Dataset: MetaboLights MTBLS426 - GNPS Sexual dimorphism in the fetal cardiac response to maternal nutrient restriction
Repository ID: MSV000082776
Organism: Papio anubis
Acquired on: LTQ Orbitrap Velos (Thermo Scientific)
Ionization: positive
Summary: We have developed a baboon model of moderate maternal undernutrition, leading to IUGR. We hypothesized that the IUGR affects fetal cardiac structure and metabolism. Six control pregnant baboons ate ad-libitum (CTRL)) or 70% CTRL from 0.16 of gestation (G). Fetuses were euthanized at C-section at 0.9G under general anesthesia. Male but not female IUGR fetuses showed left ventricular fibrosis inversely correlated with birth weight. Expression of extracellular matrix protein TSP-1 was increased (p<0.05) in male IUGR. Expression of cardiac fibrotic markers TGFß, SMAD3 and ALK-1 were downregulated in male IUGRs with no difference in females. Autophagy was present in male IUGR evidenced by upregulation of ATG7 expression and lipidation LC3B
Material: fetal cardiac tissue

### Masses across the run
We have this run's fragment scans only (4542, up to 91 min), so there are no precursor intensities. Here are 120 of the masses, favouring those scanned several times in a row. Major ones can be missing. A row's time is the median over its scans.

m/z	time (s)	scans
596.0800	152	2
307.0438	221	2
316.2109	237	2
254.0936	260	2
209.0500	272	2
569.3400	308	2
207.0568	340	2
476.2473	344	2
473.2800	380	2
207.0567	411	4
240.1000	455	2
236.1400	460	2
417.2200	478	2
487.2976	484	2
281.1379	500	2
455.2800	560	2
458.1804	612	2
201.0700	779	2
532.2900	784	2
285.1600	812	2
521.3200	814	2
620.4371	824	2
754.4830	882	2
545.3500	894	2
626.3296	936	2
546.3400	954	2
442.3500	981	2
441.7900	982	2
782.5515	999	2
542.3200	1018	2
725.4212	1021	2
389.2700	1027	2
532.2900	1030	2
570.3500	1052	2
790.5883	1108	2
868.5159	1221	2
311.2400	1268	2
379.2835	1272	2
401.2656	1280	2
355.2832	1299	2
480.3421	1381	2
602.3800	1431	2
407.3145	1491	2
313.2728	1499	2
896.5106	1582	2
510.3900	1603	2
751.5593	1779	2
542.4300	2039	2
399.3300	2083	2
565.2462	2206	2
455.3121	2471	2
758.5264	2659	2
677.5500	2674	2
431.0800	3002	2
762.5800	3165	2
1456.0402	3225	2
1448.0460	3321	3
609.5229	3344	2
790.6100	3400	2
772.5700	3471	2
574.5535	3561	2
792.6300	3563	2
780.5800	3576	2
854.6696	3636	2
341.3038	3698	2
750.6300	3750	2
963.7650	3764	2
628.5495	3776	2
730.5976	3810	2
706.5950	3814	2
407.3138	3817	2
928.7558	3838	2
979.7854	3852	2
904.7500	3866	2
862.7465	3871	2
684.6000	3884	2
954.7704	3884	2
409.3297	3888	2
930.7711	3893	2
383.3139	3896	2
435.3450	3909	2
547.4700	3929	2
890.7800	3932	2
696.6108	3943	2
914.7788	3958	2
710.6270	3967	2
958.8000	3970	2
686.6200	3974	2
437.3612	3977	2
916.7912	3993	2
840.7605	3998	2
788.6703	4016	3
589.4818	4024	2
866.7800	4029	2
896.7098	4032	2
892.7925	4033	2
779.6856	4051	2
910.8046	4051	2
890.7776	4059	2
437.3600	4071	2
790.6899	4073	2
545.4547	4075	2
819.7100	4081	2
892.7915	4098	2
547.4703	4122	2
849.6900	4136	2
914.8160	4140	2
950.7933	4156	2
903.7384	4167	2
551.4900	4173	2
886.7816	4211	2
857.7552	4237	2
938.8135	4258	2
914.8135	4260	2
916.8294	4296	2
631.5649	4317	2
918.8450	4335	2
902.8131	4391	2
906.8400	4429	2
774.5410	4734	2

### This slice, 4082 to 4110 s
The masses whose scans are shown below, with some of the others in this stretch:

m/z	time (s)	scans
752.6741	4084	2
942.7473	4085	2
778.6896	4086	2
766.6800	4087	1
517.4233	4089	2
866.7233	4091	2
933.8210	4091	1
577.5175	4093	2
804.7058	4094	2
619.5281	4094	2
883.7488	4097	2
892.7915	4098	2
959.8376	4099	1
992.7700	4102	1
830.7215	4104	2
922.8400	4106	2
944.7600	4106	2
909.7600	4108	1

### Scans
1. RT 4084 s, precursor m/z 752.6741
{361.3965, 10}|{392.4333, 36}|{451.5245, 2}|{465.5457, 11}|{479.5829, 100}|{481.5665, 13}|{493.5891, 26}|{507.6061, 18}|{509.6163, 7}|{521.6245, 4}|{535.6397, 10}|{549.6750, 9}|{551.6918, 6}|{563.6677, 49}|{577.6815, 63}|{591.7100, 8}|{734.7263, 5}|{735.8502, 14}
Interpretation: Ion formula C46H90NO6+; adduct and structure open. This scan alone may not settle the call.

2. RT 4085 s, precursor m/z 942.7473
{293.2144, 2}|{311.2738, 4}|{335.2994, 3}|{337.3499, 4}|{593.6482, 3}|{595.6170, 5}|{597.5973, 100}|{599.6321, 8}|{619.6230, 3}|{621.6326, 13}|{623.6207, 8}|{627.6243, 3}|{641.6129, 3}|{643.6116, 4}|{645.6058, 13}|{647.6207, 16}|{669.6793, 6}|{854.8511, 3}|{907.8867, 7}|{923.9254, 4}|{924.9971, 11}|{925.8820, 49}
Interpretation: Ion C61H100NO6+, likely [M+NH4]+ of C61H96O6; structure open. Likely class: Glycerolipids. This scan alone may not settle the call.

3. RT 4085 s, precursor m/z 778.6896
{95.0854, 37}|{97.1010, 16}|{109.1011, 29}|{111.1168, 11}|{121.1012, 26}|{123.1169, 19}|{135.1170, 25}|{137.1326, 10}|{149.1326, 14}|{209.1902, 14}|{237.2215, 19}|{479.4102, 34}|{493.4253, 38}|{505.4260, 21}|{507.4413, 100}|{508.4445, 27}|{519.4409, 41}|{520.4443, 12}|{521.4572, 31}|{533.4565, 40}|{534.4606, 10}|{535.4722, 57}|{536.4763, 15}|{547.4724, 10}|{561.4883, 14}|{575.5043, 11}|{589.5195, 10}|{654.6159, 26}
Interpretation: Assigned ions: 535.4722 C34H63O4+, 507.4413 C32H59O4+. Lipid: TG 45:2 (C48H88O6, [M+NH4]+). Only the total of carbons and double bonds is known.

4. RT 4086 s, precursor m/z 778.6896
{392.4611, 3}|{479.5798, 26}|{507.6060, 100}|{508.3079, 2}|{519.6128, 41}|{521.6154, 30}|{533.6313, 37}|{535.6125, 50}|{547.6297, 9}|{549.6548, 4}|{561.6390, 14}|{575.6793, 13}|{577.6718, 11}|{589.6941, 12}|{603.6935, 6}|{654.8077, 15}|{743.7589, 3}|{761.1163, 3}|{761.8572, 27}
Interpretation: Ion formula C48H92NO6+; adduct and structure open. This scan alone may not settle the call.

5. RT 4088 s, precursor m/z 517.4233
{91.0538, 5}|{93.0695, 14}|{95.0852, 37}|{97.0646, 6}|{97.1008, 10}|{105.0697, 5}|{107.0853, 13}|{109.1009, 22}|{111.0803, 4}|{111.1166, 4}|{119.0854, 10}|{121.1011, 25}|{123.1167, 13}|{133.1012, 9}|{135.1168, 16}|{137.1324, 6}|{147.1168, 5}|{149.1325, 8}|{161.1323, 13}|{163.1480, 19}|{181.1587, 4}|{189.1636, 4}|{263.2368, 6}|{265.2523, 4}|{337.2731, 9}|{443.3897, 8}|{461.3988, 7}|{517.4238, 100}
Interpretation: Ion C33H57O4+, likely [M+H-H2O]+ of C33H58O5; structure open.

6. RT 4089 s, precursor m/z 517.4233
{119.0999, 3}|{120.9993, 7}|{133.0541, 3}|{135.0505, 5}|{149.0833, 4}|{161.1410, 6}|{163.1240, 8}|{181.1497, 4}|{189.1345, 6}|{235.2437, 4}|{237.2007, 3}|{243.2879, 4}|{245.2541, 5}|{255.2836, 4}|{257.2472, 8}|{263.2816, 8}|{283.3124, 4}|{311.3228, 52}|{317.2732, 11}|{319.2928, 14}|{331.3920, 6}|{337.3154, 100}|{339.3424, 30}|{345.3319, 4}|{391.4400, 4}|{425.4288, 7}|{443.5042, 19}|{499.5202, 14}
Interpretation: Ion formula C33H57O4+; adduct and structure open. This scan alone may not settle the call. Much of the strong signal is not assigned to this ion.

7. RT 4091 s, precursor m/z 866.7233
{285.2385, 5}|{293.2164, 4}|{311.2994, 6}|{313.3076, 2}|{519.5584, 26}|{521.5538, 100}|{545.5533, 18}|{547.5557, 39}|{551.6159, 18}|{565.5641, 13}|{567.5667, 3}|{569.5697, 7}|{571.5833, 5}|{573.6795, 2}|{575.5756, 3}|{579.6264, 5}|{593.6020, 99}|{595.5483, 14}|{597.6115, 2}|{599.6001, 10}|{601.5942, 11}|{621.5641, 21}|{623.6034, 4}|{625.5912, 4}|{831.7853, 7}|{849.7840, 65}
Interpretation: Best ion formula, uncertain: C55H96NO6+.

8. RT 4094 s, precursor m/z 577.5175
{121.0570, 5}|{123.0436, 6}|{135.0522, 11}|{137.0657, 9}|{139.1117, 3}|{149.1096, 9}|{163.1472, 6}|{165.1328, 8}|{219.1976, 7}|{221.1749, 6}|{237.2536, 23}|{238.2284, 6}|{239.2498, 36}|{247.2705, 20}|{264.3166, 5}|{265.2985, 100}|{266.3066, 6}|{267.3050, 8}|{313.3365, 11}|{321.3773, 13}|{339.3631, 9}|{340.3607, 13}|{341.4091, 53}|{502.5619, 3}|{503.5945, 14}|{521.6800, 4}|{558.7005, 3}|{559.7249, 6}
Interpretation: Fragment formulas: 339.3631 C23H47O+, 221.1749 C11H25O4+, 163.1472 C12H19+, 123.0436 C7H7O2+. Best ion formula, uncertain: C37H69O4+. Much of the strong signal is not assigned to this ion.

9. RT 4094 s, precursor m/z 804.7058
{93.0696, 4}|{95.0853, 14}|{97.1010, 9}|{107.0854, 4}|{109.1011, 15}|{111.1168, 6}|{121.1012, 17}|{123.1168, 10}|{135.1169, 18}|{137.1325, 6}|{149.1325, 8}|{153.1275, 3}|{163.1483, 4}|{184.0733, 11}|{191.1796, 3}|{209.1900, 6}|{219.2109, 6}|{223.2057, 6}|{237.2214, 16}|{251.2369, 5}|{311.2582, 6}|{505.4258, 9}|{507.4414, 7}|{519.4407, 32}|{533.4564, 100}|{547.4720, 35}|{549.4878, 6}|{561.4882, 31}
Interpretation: Assigned ions: 547.4720 C35H63O4+, 533.4564 C34H61O4+. Lipid: TG 47:3 (C50H90O6, [M+NH4]+).

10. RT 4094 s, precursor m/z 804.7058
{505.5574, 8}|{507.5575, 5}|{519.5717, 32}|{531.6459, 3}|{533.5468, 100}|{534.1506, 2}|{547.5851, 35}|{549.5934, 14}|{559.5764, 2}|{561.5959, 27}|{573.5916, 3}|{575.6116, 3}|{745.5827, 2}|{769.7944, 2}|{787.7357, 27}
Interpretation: Ion formula C50H94NO6+; adduct and structure open. This scan alone may not settle the call.

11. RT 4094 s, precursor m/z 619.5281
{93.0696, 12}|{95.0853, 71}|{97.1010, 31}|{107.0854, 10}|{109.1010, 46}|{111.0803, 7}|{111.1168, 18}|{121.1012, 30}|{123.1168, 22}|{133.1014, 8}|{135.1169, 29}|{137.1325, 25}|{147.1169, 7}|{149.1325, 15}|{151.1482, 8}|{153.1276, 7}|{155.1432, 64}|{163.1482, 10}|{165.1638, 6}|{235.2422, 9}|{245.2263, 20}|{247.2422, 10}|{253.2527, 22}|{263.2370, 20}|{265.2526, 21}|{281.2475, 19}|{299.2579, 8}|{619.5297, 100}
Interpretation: Best ion formula, uncertain: C39H71O5+.

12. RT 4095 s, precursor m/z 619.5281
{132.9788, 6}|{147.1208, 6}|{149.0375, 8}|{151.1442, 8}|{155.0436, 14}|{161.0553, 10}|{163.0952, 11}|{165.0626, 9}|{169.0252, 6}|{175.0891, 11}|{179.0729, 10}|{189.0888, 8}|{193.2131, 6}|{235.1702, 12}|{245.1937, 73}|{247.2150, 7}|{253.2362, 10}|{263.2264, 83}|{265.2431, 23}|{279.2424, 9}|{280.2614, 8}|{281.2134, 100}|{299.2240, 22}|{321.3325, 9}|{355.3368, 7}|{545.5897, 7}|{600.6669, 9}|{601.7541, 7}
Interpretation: Best ion formula, uncertain: C39H71O5+. This scan alone may not settle the call. Much of the strong signal is not assigned to this ion.

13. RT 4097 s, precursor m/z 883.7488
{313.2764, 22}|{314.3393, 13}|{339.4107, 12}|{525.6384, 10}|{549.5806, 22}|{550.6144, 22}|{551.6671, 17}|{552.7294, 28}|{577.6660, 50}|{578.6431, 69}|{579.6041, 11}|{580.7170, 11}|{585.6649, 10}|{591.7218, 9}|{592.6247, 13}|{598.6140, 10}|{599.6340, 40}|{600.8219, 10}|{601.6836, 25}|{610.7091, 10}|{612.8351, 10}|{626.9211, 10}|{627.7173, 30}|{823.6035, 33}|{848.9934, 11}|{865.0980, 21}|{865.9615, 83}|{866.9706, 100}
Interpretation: Best ion formula, uncertain: C55H99N2O6+. This ion alone may not settle the call.

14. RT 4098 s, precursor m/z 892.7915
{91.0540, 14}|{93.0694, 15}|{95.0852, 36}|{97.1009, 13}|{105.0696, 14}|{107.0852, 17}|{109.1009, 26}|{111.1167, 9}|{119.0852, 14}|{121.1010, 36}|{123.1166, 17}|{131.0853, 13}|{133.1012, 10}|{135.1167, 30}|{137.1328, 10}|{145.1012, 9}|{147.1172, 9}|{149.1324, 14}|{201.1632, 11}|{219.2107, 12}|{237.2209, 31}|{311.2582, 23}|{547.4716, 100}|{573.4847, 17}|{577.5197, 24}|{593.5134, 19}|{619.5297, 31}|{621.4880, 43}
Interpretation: Best ion formula, uncertain: C55H106NO7+. This scan alone may not settle the call.

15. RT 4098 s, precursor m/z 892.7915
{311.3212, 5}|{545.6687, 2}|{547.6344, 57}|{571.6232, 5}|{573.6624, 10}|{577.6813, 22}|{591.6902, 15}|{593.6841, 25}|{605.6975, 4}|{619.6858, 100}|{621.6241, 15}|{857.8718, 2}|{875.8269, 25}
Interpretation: Best ion formula, uncertain: C55H106NO7+. This scan alone may not settle the call.

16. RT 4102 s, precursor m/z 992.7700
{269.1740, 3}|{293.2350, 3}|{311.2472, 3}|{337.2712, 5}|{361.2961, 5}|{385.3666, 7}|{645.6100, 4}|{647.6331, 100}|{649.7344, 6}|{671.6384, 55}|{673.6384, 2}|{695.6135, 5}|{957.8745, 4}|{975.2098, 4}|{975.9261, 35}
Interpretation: Ion formula C65H102NO6+; adduct and structure open. Likely class: Glycerolipids. This scan alone may not settle the call.

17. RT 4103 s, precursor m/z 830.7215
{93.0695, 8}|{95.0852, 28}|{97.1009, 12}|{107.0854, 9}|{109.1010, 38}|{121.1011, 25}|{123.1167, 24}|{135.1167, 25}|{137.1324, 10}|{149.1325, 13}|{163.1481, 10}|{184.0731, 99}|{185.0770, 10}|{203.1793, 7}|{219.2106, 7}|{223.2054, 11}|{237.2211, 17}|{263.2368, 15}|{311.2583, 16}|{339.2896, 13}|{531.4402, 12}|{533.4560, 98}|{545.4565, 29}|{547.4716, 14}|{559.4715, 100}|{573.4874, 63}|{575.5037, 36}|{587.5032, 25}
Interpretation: Peaks explained: 575.5037 C37H67O4+, 573.4874 C37H65O4+, 559.4715 C36H63O4+, 545.4565 C35H61O4+, 533.4560 C34H61O4+, 109.1010 C8H13+. [M+NH4]+ of TG 49:4, C52H92O6 (rule-based lipid annotation). Only the total of carbons and double bonds is known.

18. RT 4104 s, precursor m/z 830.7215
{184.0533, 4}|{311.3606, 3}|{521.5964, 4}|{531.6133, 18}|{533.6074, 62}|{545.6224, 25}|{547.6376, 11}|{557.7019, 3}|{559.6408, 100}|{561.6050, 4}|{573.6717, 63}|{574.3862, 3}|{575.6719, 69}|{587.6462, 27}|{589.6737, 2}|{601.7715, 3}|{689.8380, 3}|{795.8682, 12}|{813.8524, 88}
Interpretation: Best ion formula, uncertain: C52H96NO6+.

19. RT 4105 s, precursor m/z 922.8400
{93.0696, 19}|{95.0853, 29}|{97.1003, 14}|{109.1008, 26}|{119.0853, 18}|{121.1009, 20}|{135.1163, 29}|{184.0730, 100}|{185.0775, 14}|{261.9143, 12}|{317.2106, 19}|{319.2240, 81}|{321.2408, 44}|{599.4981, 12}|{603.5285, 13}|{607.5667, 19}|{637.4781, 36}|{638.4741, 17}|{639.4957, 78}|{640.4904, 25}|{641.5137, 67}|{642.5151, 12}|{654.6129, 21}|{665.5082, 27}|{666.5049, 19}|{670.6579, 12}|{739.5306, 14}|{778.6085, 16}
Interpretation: Fragments with one fitting formula: 135.1163 C10H15+, 121.1009 C9H13+, 109.1008 C8H13+, 95.0853 C7H11+, 93.0696 C7H9+. No formula scored well. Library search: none.

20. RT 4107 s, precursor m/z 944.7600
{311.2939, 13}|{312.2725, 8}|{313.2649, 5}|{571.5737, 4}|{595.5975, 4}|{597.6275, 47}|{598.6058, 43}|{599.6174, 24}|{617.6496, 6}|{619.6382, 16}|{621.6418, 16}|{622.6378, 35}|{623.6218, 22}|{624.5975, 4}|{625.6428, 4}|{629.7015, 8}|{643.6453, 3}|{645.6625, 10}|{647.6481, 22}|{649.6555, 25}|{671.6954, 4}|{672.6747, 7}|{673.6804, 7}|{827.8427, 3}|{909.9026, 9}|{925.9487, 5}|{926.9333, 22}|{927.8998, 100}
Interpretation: Best ion formula, uncertain: C61H100NO6+. The selected precursor is its M+2 isotope peak.

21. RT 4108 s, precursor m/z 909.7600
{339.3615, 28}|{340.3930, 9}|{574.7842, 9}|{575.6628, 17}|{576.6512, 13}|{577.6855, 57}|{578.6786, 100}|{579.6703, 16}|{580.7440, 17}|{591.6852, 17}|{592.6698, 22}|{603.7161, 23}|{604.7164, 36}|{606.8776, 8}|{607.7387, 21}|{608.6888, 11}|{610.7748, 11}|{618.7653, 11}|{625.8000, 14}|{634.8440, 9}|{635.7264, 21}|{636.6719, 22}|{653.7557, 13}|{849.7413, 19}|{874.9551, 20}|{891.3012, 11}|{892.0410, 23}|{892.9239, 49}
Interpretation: Mass differences fit C2H4O2 to 849.7413. Best ion formula, uncertain: C57H101N2O6+. This ion alone may not settle the call.

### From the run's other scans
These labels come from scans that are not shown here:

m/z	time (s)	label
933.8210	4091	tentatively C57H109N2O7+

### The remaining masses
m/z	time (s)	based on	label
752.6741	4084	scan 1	probably C46H90NO6+
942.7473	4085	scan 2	probably C61H96O6 [M+NH4]+
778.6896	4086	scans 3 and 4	TG 45:2, C48H88O6 [M+NH4]+
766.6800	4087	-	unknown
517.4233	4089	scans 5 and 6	probably C33H58O5 [M+H-H2O]+
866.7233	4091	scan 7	tentatively C55H96NO6+
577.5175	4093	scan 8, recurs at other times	tentatively C37H69O4+ (the spectrum may be mixed) (perhaps background, or a peak's tail)
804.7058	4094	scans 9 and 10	TG 47:3, C50H90O6 [M+NH4]+
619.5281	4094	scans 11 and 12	tentatively C39H71O5+
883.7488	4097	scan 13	tentatively C55H99N2O6+
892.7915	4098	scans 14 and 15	tentatively C55H106NO7+
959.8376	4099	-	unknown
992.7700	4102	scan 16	probably C65H102NO6+
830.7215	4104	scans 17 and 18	TG 49:4, C52H92O6 [M+NH4]+
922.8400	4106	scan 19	unknown
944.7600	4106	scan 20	perhaps an isotope peak of C61H100NO6+
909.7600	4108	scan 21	tentatively C57H101N2O6+